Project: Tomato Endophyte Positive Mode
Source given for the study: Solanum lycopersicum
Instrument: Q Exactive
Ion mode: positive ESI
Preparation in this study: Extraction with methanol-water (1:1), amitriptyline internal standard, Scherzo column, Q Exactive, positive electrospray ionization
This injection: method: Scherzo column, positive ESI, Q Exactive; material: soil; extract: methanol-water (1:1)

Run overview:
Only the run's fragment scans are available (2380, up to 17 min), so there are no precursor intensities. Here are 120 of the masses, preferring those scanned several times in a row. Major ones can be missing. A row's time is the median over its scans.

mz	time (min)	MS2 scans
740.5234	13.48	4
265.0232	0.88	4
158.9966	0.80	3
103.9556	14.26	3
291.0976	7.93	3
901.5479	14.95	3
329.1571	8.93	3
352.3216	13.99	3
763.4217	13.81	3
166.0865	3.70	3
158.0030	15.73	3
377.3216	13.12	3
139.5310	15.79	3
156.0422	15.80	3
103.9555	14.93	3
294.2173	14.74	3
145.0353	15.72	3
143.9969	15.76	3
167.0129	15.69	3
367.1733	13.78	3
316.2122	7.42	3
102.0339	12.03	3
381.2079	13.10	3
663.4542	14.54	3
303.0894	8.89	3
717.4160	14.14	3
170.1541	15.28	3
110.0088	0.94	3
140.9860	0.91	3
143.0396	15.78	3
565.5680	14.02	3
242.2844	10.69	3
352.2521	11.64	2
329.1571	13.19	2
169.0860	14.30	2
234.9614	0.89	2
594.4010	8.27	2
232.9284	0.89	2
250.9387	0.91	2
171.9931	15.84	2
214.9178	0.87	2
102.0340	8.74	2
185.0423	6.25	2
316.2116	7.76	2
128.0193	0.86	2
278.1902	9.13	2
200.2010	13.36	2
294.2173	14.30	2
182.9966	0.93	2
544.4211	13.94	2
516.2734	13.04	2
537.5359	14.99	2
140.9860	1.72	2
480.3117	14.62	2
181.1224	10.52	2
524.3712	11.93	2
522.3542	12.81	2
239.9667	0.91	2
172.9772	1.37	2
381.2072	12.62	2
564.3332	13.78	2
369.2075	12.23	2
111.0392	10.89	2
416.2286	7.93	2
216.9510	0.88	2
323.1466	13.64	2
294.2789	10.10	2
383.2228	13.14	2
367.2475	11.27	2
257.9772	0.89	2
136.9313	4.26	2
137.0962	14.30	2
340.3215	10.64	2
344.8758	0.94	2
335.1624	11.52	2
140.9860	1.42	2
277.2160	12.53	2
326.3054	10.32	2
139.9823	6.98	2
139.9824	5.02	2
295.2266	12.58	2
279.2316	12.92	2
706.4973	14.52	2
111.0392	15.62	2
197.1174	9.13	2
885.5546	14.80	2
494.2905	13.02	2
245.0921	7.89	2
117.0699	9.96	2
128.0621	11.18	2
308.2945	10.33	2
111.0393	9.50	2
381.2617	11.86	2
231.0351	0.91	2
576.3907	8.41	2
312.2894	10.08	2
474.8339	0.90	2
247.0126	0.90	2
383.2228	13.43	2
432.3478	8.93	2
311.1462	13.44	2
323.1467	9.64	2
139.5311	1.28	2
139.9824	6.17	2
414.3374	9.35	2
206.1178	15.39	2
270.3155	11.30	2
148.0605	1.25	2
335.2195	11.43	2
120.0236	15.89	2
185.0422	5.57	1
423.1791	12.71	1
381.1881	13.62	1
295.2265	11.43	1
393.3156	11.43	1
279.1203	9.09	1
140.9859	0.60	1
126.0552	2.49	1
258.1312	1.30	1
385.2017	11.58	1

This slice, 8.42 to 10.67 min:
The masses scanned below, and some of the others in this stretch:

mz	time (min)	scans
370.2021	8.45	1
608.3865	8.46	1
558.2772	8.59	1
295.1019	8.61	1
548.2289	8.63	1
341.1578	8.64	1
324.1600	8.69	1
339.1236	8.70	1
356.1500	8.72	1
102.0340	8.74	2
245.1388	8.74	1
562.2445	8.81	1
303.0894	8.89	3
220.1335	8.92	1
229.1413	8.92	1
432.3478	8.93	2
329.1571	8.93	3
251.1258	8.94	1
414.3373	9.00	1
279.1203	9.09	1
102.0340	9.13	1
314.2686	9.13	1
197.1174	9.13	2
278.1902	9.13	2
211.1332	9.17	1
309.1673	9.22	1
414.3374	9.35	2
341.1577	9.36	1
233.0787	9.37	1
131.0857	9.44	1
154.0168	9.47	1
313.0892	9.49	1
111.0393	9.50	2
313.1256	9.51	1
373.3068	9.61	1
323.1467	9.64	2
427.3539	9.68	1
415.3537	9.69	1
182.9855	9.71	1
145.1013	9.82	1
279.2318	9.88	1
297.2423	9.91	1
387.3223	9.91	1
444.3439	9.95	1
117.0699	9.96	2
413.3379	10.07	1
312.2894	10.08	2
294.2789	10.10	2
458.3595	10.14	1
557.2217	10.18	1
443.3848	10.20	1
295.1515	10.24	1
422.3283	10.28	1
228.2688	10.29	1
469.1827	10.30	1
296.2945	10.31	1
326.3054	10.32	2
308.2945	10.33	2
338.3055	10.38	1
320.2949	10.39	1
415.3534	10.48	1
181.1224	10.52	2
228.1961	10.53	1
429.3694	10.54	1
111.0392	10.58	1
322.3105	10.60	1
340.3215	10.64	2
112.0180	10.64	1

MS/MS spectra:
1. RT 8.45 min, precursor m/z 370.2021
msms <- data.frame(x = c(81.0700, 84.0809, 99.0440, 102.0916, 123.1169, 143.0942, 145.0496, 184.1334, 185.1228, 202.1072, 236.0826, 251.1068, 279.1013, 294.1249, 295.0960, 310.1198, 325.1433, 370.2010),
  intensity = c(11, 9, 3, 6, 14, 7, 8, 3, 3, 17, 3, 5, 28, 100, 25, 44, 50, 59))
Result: Likely formula C22H28NO4 ([M]+, ion C22H28NO4+). Estimated probability 0.73.
Candidates, with the chance of each:
  COc1cc2ccc3c(CCN(C)C)cc(OC)c(OC)c3c2cc1OC as [M+H]+ 18%
  N-Methylglaucine, COc1cc2c(cc1OC)-c1c(OC)c(OC)cc3c1C(C2)[N+](C)(C)CC3 as [M]+ 16%
  O,O'-Dimethylmagnoflorine, COc1ccc2c(c1OC)-c1c(OC)c(OC)cc3c1C(C2)[N+](C)(C)CC3 as [M]+ 13%
  other 53%
Peak formulas, by exact mass:
  m/z 81.0700 C6H9+
  m/z 84.0809 C5H10N+
  m/z 102.0916 C5H12NO+
  m/z 123.1169 C9H15+
  m/z 145.0496 C6H9O4+
  m/z 202.1072 C9H16NO4+
  m/z 251.1068 C17H15O2+
  m/z 294.1249 C19H18O3+•
  m/z 310.1198 C19H18O4+•
  m/z 325.1433 C20H21O4+
  m/z 370.2010 C22H28NO4+ precursor

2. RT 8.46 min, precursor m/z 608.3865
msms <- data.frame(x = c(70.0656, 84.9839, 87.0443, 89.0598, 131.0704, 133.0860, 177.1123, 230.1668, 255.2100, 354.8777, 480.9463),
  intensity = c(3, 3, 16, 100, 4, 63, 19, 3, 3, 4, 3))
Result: C26H54O14, seen as [M+NH4]+; assigned to HO-PEG13-OH, OCCOCCOCCOCCOCCOCCOCCOCCOCCOCCOCCOCCOCCO. Estimated probability 0.97. Likely class: Organooxygen compounds.
Candidates for C26H54O14 [M+NH4]+, with the chance of each:
  HO-PEG13-OH, OCCOCCOCCOCCOCCOCCOCCOCCOCCOCCOCCOCCOCCO 97%
  other 3%
Peak formulas, by exact mass:
  m/z 87.0443 C4H7O2+
  m/z 89.0598 C4H9O2+ (piece *CCOCCO)
  m/z 131.0704 C6H11O3+
  m/z 133.0860 C6H13O3+ (piece *CCOCCOCCO)
  m/z 177.1123 C8H17O4+ (piece *CCOCCOCCOCCO)

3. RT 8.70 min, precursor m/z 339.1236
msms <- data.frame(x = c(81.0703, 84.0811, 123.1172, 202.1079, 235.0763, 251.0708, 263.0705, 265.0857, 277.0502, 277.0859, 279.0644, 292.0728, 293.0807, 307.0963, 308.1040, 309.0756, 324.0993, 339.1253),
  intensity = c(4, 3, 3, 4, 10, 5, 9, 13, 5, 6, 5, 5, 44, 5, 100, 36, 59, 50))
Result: Level 3: related to the [M+H-H2O]+ ion of 12a-HYDROXY-5-DEOXYDEHYDROMUNDUSERONE, COc1ccc2c(c1)OC1(O)COc3cc(OC)c(OC)cc3C1=C2, with +CH2 (+14.0157 Da). Ion formula C20H19O5+. The scaffold is a hypothesis.
Peak formulas, by exact mass:
  m/z 251.0708 C16H11O3+
  m/z 265.0857 C17H13O3+
  m/z 279.0644 C17H11O4+
  m/z 293.0807 C18H13O4+
  m/z 307.0963 C19H15O4+
  m/z 308.1040 C19H16O4+•
  m/z 309.0756 C18H13O5+
  m/z 324.0993 C19H16O5+•
  m/z 339.1253 C20H19O5+ precursor

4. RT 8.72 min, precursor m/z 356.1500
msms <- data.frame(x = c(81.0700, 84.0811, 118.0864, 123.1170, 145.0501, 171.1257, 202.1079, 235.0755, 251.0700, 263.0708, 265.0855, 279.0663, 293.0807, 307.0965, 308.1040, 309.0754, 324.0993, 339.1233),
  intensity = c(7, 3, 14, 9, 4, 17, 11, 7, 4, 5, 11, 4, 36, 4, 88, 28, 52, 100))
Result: The ion is C20H22NO5+. Estimated probability 0.96.
Peak formulas, by exact mass:
  m/z 81.0700 C6H9+
  m/z 118.0864 C5H12NO2+
  m/z 123.1170 C9H15+
  m/z 202.1079 C9H16NO4+
  m/z 235.0755 C16H11O2+
  m/z 263.0708 C17H11O3+
  m/z 265.0855 C17H13O3+
  m/z 293.0807 C18H13O4+
  m/z 307.0965 C19H15O4+
  m/z 308.1040 C19H16O4+•
  m/z 324.0993 C19H16O5+•
  m/z 339.1233 C20H19O5+

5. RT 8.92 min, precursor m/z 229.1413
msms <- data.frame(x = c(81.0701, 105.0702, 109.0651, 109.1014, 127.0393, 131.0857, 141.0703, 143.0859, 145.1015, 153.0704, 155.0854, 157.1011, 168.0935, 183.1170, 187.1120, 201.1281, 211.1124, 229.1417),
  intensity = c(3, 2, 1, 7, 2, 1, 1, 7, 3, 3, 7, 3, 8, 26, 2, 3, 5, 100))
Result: Formula: undetermined. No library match.

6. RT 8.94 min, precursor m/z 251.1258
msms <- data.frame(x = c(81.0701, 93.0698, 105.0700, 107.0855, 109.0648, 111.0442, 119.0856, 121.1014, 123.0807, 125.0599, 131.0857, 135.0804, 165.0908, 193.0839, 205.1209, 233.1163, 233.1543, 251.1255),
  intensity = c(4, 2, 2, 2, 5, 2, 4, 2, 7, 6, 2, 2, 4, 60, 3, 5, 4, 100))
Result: Tentative composition C12H20NaO4+. Estimated probability 0.63.
Peak formulas, by exact mass:
  m/z 81.0701 C6H9+
  m/z 93.0698 C7H9+
  m/z 109.0648 C7H9O+
  m/z 119.0856 C9H11+
  m/z 123.0807 C8H11O+
  m/z 125.0599 C7H9O2+
  m/z 165.0908 C10H13O2+
  m/z 193.0839 C9H14NaO3+
  m/z 205.1209 C11H18NaO2+
  m/z 233.1163 C12H18NaO3+
  m/z 251.1255 C12H20NaO4+ precursor

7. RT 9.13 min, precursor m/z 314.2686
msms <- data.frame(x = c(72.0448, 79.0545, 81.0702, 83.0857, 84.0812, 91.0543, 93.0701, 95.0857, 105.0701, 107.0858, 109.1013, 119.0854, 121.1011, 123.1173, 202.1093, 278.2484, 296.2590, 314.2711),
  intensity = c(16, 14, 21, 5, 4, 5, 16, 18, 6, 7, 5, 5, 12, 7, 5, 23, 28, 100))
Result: The ion is C18H36NO3+. Estimated probability 0.98.
Peak formulas, by exact mass:
  m/z 72.0448 C3H6NO+
  m/z 79.0545 C6H7+
  m/z 81.0702 C6H9+
  m/z 83.0857 C6H11+
  m/z 84.0812 C5H10N+
  m/z 91.0543 C7H7+
  m/z 93.0701 C7H9+
  m/z 95.0857 C7H11+
  m/z 105.0701 C8H9+
  m/z 107.0858 C8H11+
  m/z 109.1013 C8H13+
  m/z 119.0854 C9H11+
  m/z 121.1011 C9H13+
  m/z 123.1173 C9H15+
  m/z 278.2484 C18H32NO+
  m/z 296.2590 C18H34NO2+
  m/z 314.2711 C18H36NO3+ precursor

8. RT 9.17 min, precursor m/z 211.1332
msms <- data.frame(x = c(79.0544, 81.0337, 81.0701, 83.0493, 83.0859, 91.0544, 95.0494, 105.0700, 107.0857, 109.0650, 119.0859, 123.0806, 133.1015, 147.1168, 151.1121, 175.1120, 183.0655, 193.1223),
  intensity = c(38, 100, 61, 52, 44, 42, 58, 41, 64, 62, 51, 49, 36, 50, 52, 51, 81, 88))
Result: Losses from the precursor: H2O to 193.1223, 2 H2O to 175.1120, C2H4O2 to 151.1121, CH2O2 + H2O to 147.1168. By mass alone: 151.1121 C10H15O+, 147.1168 C11H15+, 133.1015 C10H13+, 119.0859 C9H11+, 107.0857 C8H11+, 105.0700 C8H9+, 95.0494 C6H7O+, 91.0544 C7H7+, 83.0859 C6H11+, 83.0493 C5H7O+, 81.0701 C6H9+, 81.0337 C5H5O+, 79.0544 C6H7+. Formula: undetermined. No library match.

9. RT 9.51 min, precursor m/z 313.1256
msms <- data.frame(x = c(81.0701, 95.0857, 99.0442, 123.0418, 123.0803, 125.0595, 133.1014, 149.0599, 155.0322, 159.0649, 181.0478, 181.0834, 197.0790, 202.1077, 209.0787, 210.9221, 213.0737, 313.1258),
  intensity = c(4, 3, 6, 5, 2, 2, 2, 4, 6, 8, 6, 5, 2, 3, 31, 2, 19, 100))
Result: Likely formula C13H22O7 ([M+Na]+, ion C13H22NaO7+). Estimated probability 0.92.
Peak formulas, by exact mass:
  m/z 81.0701 C6H9+
  m/z 95.0857 C7H11+
  m/z 99.0442 C5H7O2+
  m/z 123.0418 C5H8NaO2+
  m/z 123.0803 C8H11O+
  m/z 125.0595 C7H9O2+
  m/z 133.1014 C10H13+
  m/z 149.0599 C9H9O2+
  m/z 155.0322 C5H8NaO4+
  m/z 159.0649 C7H11O4+
  m/z 181.0478 C7H10NaO4+
  m/z 181.0834 C8H14NaO3+
  m/z 197.0790 C8H14NaO4+
  m/z 209.0787 C9H14NaO4+
  m/z 213.0737 C8H14NaO5+
  m/z 313.1258 C13H22NaO7+ precursor

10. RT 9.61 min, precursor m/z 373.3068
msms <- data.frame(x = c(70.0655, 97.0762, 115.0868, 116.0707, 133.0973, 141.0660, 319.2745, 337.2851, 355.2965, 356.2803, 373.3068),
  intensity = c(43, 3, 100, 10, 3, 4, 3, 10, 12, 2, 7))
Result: Likely formula C20H40N2O4 ([M+H]+, ion C20H41N2O4+). Estimated probability 0.99. Likely class: Carboxylic acids and derivatives.
Peak formulas, by exact mass:
  m/z 70.0655 C4H8N+
  m/z 115.0868 C5H11N2O+
  m/z 116.0707 C5H10NO2+
  m/z 337.2851 C20H37N2O2+
  m/z 355.2965 C20H39N2O3+
  m/z 373.3068 C20H41N2O4+ precursor

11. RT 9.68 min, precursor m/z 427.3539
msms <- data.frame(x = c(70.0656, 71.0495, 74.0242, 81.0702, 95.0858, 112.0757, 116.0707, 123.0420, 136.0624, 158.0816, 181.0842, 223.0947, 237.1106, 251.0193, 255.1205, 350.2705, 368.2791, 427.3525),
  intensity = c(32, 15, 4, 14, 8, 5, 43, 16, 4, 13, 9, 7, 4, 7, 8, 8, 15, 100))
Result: Losses from the precursor: C3H9N to 368.2791. By mass alone: 158.0816 C7H12NO3+, 116.0707 C5H10NO2+, 95.0858 C7H11+, 81.0702 C6H9+, 74.0242 C2H4NO2+, 71.0495 C4H7O+, 70.0656 C4H8N+. Formula: undetermined. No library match.

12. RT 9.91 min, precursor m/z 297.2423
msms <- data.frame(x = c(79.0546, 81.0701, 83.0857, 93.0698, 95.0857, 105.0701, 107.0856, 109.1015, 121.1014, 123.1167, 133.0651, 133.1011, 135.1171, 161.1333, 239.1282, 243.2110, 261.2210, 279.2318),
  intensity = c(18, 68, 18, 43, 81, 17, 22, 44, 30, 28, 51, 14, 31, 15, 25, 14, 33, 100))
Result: The ion is C18H33O3+. This scan alone may not settle the call. Estimated probability 0.97.
Peak formulas, by exact mass:
  m/z 79.0546 C6H7+
  m/z 81.0701 C6H9+
  m/z 83.0857 C6H11+
  m/z 93.0698 C7H9+
  m/z 95.0857 C7H11+
  m/z 105.0701 C8H9+
  m/z 107.0856 C8H11+
  m/z 109.1015 C8H13+
  m/z 121.1014 C9H13+
  m/z 123.1167 C9H15+
  m/z 133.0651 C9H9O+
  m/z 133.1011 C10H13+
  m/z 135.1171 C10H15+
  m/z 161.1333 C12H17+
  m/z 243.2110 C18H27+
  m/z 261.2210 C18H29O+
  m/z 279.2318 C18H31O2+

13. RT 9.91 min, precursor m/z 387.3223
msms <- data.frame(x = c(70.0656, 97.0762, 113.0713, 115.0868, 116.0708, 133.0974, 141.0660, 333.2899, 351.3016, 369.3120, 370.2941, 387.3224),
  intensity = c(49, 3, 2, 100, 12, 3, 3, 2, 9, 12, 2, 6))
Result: Tentative: 3-hydroxyhexadecanoyl ornithine (C21H42N2O4, [M+H]+), C(CCCCCCCCCC)CCC(O)CC(=O)NC(CCCN)C(=O)O, or a close isomer. The spectrum does not place double bonds or branches.
Peak formulas, by exact mass:
  m/z 70.0656 C4H8N+
  m/z 113.0713 C5H9N2O+
  m/z 115.0868 C5H11N2O+
  m/z 116.0708 C5H10NO2+
  m/z 133.0974 C5H13N2O2+
  m/z 351.3016 C21H39N2O2+
  m/z 369.3120 C21H41N2O3+
  m/z 387.3224 C21H43N2O4+ precursor

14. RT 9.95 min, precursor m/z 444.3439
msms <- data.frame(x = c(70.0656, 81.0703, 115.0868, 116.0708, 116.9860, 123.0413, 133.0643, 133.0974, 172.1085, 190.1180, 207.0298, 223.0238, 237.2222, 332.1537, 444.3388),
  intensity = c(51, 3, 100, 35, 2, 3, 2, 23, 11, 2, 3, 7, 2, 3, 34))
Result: Likely formula C23H45N3O5 ([M+H]+, ion C23H46N3O5+). Estimated probability 0.95. Likely class: Carboxylic acids and derivatives.
Candidates for C23H45N3O5 [M+H]+, with the chance of each:
  CCCCCCCCCCCCCC(O)CC(=O)NCC(=O)NC(CCCN)C(=O)O (in silico) 21%
  other 79%
Peak formulas, by exact mass:
  m/z 70.0656 C4H8N+
  m/z 115.0868 C5H11N2O+
  m/z 116.0708 C5H10NO2+
  m/z 133.0974 C5H13N2O2+
  m/z 172.1085 C7H14N3O2+
  m/z 444.3388 C23H46N3O5+ precursor

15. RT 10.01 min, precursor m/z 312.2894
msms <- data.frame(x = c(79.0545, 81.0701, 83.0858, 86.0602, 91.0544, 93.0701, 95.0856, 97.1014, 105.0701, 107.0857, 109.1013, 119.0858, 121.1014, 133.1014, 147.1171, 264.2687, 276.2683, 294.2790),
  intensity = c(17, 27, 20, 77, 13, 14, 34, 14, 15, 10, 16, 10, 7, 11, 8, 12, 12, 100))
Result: A weak lead: SPB 19:2;O2, C19H37NO2, [M+H]+. Estimated probability 0.86.
Peak formulas, by exact mass:
  m/z 79.0545 C6H7+
  m/z 81.0701 C6H9+
  m/z 83.0858 C6H11+
  m/z 86.0602 C4H8NO+
  m/z 91.0544 C7H7+
  m/z 93.0701 C7H9+
  m/z 95.0856 C7H11+
  m/z 97.1014 C7H13+
  m/z 105.0701 C8H9+
  m/z 107.0857 C8H11+
  m/z 109.1013 C8H13+
  m/z 119.0858 C9H11+
  m/z 121.1014 C9H13+
  m/z 133.1014 C10H13+
  m/z 147.1171 C11H15+
  m/z 264.2687 C18H34N+
  m/z 276.2683 C19H34N+
  m/z 294.2790 C19H36NO+

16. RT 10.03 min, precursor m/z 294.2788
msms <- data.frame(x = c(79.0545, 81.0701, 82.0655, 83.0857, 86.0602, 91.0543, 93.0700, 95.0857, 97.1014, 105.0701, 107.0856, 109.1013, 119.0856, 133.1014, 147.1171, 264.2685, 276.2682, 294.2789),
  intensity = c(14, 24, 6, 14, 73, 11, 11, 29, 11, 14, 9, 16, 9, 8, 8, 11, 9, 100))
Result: Comes out with scan 15, and together they fit one molecule, C19H37NO2, as [M+H]+ there and [M+H-H2O]+ here. The ion is then C19H36NO+.
Peak formulas, by exact mass:
  m/z 79.0545 C6H7+
  m/z 81.0701 C6H9+
  m/z 82.0655 C5H8N+
  m/z 83.0857 C6H11+
  m/z 86.0602 C4H8NO+
  m/z 91.0543 C7H7+
  m/z 93.0700 C7H9+
  m/z 95.0857 C7H11+
  m/z 97.1014 C7H13+
  m/z 105.0701 C8H9+
  m/z 107.0856 C8H11+
  m/z 109.1013 C8H13+
  m/z 119.0856 C9H11+
  m/z 133.1014 C10H13+
  m/z 147.1171 C11H15+
  m/z 264.2685 C18H34N+
  m/z 276.2682 C19H34N+
  m/z 294.2789 C19H36NO+ precursor

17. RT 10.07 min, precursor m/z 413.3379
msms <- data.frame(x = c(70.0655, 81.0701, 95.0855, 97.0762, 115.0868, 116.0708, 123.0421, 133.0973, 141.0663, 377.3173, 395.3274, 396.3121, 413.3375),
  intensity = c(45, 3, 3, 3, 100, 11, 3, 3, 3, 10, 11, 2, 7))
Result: Likely formula C23H44N2O4 ([M+H]+, ion C23H45N2O4+). Estimated probability 0.96. Likely class: Carboxylic acids and derivatives.
Peak formulas, by exact mass:
  m/z 70.0655 C4H8N+
  m/z 115.0868 C5H11N2O+
  m/z 116.0708 C5H10NO2+
  m/z 377.3173 C23H41N2O2+
  m/z 395.3274 C23H43N2O3+
  m/z 413.3375 C23H45N2O4+ precursor

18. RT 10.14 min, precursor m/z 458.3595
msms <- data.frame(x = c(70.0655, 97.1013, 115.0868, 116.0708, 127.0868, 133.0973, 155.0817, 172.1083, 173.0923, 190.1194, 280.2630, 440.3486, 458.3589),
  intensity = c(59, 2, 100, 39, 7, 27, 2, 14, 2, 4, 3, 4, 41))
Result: Likely formula C24H47N3O5 ([M+H]+, ion C24H48N3O5+). Estimated probability 0.99. Likely class: Carboxylic acids and derivatives.
Candidates for C24H47N3O5 [M+H]+, with the chance of each:
  CCCCCCCCCCCCCCC(O)CC(=O)NCC(=O)NC(CCCN)C(=O)O (in silico) 22%
  other 78%
Peak formulas, by exact mass:
  m/z 70.0655 C4H8N+
  m/z 115.0868 C5H11N2O+
  m/z 116.0708 C5H10NO2+
  m/z 127.0868 C6H11N2O+
  m/z 133.0973 C5H13N2O2+
  m/z 172.1083 C7H14N3O2+
  m/z 190.1194 C7H16N3O3+
  m/z 458.3589 C24H48N3O5+ precursor

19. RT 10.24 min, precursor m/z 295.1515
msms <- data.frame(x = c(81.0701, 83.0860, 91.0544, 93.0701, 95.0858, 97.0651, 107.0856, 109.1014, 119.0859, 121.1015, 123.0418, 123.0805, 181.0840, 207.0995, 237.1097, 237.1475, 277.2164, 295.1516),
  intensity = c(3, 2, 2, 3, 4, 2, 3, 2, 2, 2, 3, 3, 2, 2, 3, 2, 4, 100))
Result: The ion is C14H24NaO5+. Another ion of the same compound would help confirm this. Estimated probability 0.91.
Peak formulas, by exact mass:
  m/z 81.0701 C6H9+
  m/z 83.0860 C6H11+
  m/z 91.0544 C7H7+
  m/z 93.0701 C7H9+
  m/z 95.0858 C7H11+
  m/z 97.0651 C6H9O+
  m/z 107.0856 C8H11+
  m/z 109.1014 C8H13+
  m/z 119.0859 C9H11+
  m/z 121.1015 C9H13+
  m/z 123.0418 C5H8NaO2+
  m/z 123.0805 C8H11O+
  m/z 181.0840 C8H14NaO3+
  m/z 207.0995 C10H16NaO3+
  m/z 237.1097 C11H18NaO4+
  m/z 295.1516 C14H24NaO5+ precursor

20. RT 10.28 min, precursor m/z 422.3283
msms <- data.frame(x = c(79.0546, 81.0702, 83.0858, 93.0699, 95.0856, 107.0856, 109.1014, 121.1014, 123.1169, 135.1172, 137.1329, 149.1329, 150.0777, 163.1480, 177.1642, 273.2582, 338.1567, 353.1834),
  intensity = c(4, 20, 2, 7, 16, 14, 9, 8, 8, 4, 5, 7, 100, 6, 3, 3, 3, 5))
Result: Likely formula C26H40N5 ([M]+, ion C26H40N5+). Estimated probability 0.95.
Candidates for C26H40N5 [M]+, with the chance of each:
  CC(=CC[n+]1cn(C)c2ncnc(N)c21)CCC1(C)C(C)CCC2(C)C(C)=CCCC21 17%
  CC(=CCn1c[n+](C)c2ncnc(N)c21)CCC1(C)C2=CCCC(C)(C)C2CCC1C 13%
  CC(=CCn1c[n+](C)c2c(N)ncnc21)CCC1(C)C(C)CCC2(C)C(C)=CCCC21 12%
  agelasine D, C=C1CCC2C(C)(C)CCCC2(C)C1CCC(C)=CCn1c[n+](C)c2ncnc(N)c21 7%
  CC(=CC[N+]1=CN(C)c2nncc(N)c21)CCC1(C)C2=CCCC(C)(C)C2CCC1C 7%
  other 44%
Peak formulas, by exact mass:
  m/z 79.0546 C6H7+
  m/z 81.0702 C6H9+
  m/z 93.0699 C7H9+
  m/z 95.0856 C7H11+
  m/z 107.0856 C8H11+
  m/z 109.1014 C8H13+
  m/z 121.1014 C9H13+
  m/z 123.1169 C9H15+
  m/z 135.1172 C10H15+
  m/z 137.1329 C10H17+
  m/z 149.1329 C11H17+
  m/z 150.0777 C6H8N5+
  m/z 163.1480 C12H19+

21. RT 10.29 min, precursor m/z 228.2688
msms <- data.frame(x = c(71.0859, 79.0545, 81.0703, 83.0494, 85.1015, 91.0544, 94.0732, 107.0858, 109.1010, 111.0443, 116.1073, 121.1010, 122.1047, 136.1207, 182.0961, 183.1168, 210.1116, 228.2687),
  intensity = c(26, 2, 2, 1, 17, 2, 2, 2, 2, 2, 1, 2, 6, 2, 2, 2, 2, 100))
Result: The ion is C15H34N+. Estimated probability 0.93. Likely class: Organonitrogen compounds.
Peak formulas, by exact mass:
  m/z 71.0859 C5H11+
  m/z 85.1015 C6H13+
  m/z 228.2687 C15H34N+ precursor

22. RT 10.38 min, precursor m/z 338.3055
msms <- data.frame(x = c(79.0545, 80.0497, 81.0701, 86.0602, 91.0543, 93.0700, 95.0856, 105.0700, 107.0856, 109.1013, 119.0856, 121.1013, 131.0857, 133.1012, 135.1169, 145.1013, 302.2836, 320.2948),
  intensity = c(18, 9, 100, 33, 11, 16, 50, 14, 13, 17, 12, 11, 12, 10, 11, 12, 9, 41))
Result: Level 3: related to FA 20:2, with +CH3N (+29.0265 Da). So [M+H]+ of C21H39NO2. The scaffold is a hypothesis.
Peak formulas, by exact mass:
  m/z 79.0545 C6H7+
  m/z 81.0701 C6H9+
  m/z 91.0543 C7H7+
  m/z 93.0700 C7H9+
  m/z 95.0856 C7H11+
  m/z 105.0700 C8H9+
  m/z 107.0856 C8H11+
  m/z 109.1013 C8H13+
  m/z 119.0856 C9H11+
  m/z 121.1013 C9H13+
  m/z 133.1012 C10H13+
  m/z 135.1169 C10H15+
  m/z 302.2836 C21H36N+
  m/z 320.2948 C21H38NO+

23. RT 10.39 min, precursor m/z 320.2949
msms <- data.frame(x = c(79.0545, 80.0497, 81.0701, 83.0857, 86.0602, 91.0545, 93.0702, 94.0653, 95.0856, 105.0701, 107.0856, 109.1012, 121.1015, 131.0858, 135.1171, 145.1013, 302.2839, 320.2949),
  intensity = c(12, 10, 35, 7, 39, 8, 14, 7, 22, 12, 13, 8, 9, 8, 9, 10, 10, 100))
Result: Appears at about the same time as scan 22, and together they fit one molecule, C21H39NO2, as [M+H]+ there and [M+H-H2O]+ here. So this ion is probably C21H38NO+.
Peak formulas, by exact mass:
  m/z 79.0545 C6H7+
  m/z 80.0497 C5H6N+
  m/z 81.0701 C6H9+
  m/z 83.0857 C6H11+
  m/z 86.0602 C4H8NO+
  m/z 91.0545 C7H7+
  m/z 93.0702 C7H9+
  m/z 94.0653 C6H8N+
  m/z 95.0856 C7H11+
  m/z 105.0701 C8H9+
  m/z 107.0856 C8H11+
  m/z 109.1012 C8H13+
  m/z 121.1015 C9H13+
  m/z 131.0858 C10H11+
  m/z 135.1171 C10H15+
  m/z 145.1013 C11H13+
  m/z 302.2839 C21H36N+
  m/z 320.2949 C21H38NO+ precursor

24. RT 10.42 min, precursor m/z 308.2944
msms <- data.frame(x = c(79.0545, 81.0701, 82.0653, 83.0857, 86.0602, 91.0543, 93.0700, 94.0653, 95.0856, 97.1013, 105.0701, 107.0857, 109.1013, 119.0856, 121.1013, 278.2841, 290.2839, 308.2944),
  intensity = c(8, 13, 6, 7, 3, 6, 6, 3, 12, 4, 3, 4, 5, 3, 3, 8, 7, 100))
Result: The ion is C20H38NO+. Estimated probability 0.96.
Peak formulas, by exact mass:
  m/z 79.0545 C6H7+
  m/z 81.0701 C6H9+
  m/z 82.0653 C5H8N+
  m/z 83.0857 C6H11+
  m/z 86.0602 C4H8NO+
  m/z 91.0543 C7H7+
  m/z 93.0700 C7H9+
  m/z 94.0653 C6H8N+
  m/z 95.0856 C7H11+
  m/z 97.1013 C7H13+
  m/z 105.0701 C8H9+
  m/z 107.0857 C8H11+
  m/z 109.1013 C8H13+
  m/z 119.0856 C9H11+
  m/z 121.1013 C9H13+
  m/z 278.2841 C19H36N+
  m/z 290.2839 C20H36N+
  m/z 308.2944 C20H38NO+ precursor

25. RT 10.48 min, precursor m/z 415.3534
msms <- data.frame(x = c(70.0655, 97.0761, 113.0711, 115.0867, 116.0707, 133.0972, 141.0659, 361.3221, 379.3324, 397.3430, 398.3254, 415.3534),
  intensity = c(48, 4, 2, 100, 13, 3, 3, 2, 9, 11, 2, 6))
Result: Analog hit: 3-hydroxyhexadecanoyl ornithine | CCCCCCCCCCCCCC(O)CC(=O)NC(CCCN)C(=O)O | [M+H]+ | delta +28.0313 | +C2H4. That gives C23H46N2O4 ([M+H]+). The formula is firmer than the structure.
Peak formulas, by exact mass:
  m/z 70.0655 C4H8N+
  m/z 113.0711 C5H9N2O+
  m/z 115.0867 C5H11N2O+
  m/z 116.0707 C5H10NO2+
  m/z 133.0972 C5H13N2O2+
  m/z 379.3324 C23H43N2O2+
  m/z 397.3430 C23H45N2O3+
  m/z 415.3534 C23H47N2O4+ precursor

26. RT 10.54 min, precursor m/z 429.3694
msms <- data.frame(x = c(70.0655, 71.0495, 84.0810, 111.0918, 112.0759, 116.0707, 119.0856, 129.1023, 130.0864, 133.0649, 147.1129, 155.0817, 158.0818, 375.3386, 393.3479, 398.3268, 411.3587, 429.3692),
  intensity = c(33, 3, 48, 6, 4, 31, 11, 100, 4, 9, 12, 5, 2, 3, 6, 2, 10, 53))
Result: Likely formula C24H48N2O4 ([M+H]+, ion C24H49N2O4+). Estimated probability 0.97. Likely class: Carboxylic acids and derivatives.
Candidates for C24H48N2O4 [M+H]+, with the chance of each:
  CCCCCCCCCCCCCCCC(O)CC(=O)NC(CCCCN)C(=O)O (in silico) 17%
  CCCCCCCCCCCCCCCCC(O)CC(=O)NC(CCCN)C(=O)O (in silico) 4%
  other 79%
Peak formulas, by exact mass:
  m/z 70.0655 C4H8N+
  m/z 84.0810 C5H10N+
  m/z 111.0918 C6H11N2+
  m/z 116.0707 C5H10NO2+
  m/z 119.0856 C9H11+
  m/z 129.1023 C6H13N2O+
  m/z 130.0864 C6H12NO2+
  m/z 133.0649 C9H9O+
  m/z 147.1129 C6H15N2O2+
  m/z 155.0817 C7H11N2O2+
  m/z 393.3479 C24H45N2O2+
  m/z 411.3587 C24H47N2O3+
  m/z 429.3692 C24H49N2O4+ precursor

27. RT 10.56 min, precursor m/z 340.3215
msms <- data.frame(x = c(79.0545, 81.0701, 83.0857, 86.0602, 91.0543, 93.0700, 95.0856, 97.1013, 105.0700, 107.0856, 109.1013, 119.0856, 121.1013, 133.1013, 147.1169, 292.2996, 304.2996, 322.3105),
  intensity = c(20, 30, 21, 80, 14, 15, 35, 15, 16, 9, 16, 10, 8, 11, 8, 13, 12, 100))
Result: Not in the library, but it fragments like SPB 17:1;O2 offset by +54.0470 = +C4H6. Ion C21H42NO2+, neutral C21H41NO2. The scaffold is a hypothesis.
Peak formulas, by exact mass:
  m/z 79.0545 C6H7+
  m/z 81.0701 C6H9+
  m/z 83.0857 C6H11+
  m/z 86.0602 C4H8NO+
  m/z 91.0543 C7H7+
  m/z 93.0700 C7H9+
  m/z 95.0856 C7H11+
  m/z 97.1013 C7H13+
  m/z 105.0700 C8H9+
  m/z 107.0856 C8H11+
  m/z 109.1013 C8H13+
  m/z 121.1013 C9H13+
  m/z 133.1013 C10H13+
  m/z 147.1169 C11H15+
  m/z 292.2996 C20H38N+
  m/z 304.2996 C21H38N+
  m/z 322.3105 C21H40NO+

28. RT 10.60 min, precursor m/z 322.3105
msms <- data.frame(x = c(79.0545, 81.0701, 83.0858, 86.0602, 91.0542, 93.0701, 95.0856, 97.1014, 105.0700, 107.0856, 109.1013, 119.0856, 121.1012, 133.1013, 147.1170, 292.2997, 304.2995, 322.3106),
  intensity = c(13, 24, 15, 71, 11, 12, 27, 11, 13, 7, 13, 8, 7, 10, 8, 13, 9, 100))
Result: The ion is C21H40NO+. Estimated probability 0.97.
Peak formulas, by exact mass:
  m/z 79.0545 C6H7+
  m/z 81.0701 C6H9+
  m/z 83.0858 C6H11+
  m/z 86.0602 C4H8NO+
  m/z 91.0542 C7H7+
  m/z 93.0701 C7H9+
  m/z 95.0856 C7H11+
  m/z 97.1014 C7H13+
  m/z 105.0700 C8H9+
  m/z 107.0856 C8H11+
  m/z 109.1013 C8H13+
  m/z 119.0856 C9H11+
  m/z 121.1012 C9H13+
  m/z 133.1013 C10H13+
  m/z 147.1170 C11H15+
  m/z 292.2997 C20H38N+
  m/z 304.2995 C21H38N+
  m/z 322.3106 C21H40NO+ precursor

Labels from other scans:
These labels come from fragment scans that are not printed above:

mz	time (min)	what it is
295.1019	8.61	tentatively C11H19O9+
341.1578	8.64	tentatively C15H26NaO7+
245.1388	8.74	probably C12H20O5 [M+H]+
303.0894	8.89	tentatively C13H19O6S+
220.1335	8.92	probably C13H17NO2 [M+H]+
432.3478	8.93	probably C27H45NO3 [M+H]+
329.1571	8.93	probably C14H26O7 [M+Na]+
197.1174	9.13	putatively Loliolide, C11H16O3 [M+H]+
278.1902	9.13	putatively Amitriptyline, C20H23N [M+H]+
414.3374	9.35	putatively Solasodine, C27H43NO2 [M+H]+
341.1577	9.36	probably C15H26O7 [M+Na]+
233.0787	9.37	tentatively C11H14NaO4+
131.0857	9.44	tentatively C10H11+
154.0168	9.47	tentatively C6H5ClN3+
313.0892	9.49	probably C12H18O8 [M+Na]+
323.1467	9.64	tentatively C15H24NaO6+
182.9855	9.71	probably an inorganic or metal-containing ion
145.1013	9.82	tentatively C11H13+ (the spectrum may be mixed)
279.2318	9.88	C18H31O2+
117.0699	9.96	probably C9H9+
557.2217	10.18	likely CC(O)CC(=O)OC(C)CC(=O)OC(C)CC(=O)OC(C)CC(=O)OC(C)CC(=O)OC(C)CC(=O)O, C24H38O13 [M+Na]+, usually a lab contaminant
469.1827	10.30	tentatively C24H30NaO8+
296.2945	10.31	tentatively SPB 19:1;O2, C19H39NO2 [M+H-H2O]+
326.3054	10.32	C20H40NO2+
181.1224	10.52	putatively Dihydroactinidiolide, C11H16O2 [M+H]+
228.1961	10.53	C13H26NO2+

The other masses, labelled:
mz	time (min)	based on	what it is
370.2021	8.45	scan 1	probably C22H28NO4 [M]+
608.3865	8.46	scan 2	HO-PEG13-OH, C26H54O14 [M+NH4]+, usually a lab contaminant
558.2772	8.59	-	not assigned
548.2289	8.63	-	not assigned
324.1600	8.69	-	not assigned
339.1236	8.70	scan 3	C20H19O5+
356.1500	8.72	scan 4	C20H22NO5+
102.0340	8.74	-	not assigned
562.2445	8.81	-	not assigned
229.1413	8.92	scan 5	not assigned
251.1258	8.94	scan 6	tentatively C12H20NaO4+
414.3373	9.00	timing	probably [M+H-H2O]+ of the molecule that gives 432.3478 (C27H45NO3)
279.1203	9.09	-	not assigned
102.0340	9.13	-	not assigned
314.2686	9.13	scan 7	C18H36NO3+
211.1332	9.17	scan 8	not assigned
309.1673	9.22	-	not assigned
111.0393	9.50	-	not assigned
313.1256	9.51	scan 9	probably C13H22O7 [M+Na]+
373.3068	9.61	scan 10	probably C20H40N2O4 [M+H]+
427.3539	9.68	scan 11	not assigned
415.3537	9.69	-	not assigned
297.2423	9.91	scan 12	probably C18H33O3+
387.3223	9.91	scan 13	tentatively 3-hydroxyhexadecanoyl ornithine or an isomer, C21H42N2O4 [M+H]+
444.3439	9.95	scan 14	probably C23H45N3O5 [M+H]+
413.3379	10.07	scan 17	probably C23H44N2O4 [M+H]+
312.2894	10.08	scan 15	tentatively SPB 19:2;O2, C19H37NO2 [M+H]+
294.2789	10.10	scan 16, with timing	probably [M+H-H2O]+ of the molecule that gives 312.2894 (tentatively SPB 19:2;O2)
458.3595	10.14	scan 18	probably C24H47N3O5 [M+H]+
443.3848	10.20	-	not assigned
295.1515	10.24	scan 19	probably C14H24NaO5+
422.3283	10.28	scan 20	probably C26H40N5 [M]+
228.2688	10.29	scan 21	C15H34N+
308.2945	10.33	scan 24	C20H38NO+
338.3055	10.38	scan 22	probably C21H39NO2 [M+H]+
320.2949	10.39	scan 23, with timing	probably [M+H-H2O]+ of the molecule that gives 338.3055 (C21H39NO2)
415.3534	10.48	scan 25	probably C23H46N2O4 [M+H]+
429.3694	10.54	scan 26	probably C24H48N2O4 [M+H]+
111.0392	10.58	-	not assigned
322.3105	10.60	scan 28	C21H40NO+
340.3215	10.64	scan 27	C21H42NO2+
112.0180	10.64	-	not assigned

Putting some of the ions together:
- At 8.93 min, 2 masses probably come from one molecule, C27H45NO3: 432.3478 [M+H]+ and 414.3373 [M+H-H2O]+.
- At 10.08 min, 2 masses probably come from one molecule, tentatively SPB 19:2;O2 (C19H37NO2): 312.2894 [M+H]+ and 294.2789 [M+H-H2O]+.
- At 10.38 min, 2 masses probably come from one molecule, C21H39NO2: 338.3055 [M+H]+ and 320.2949 [M+H-H2O]+.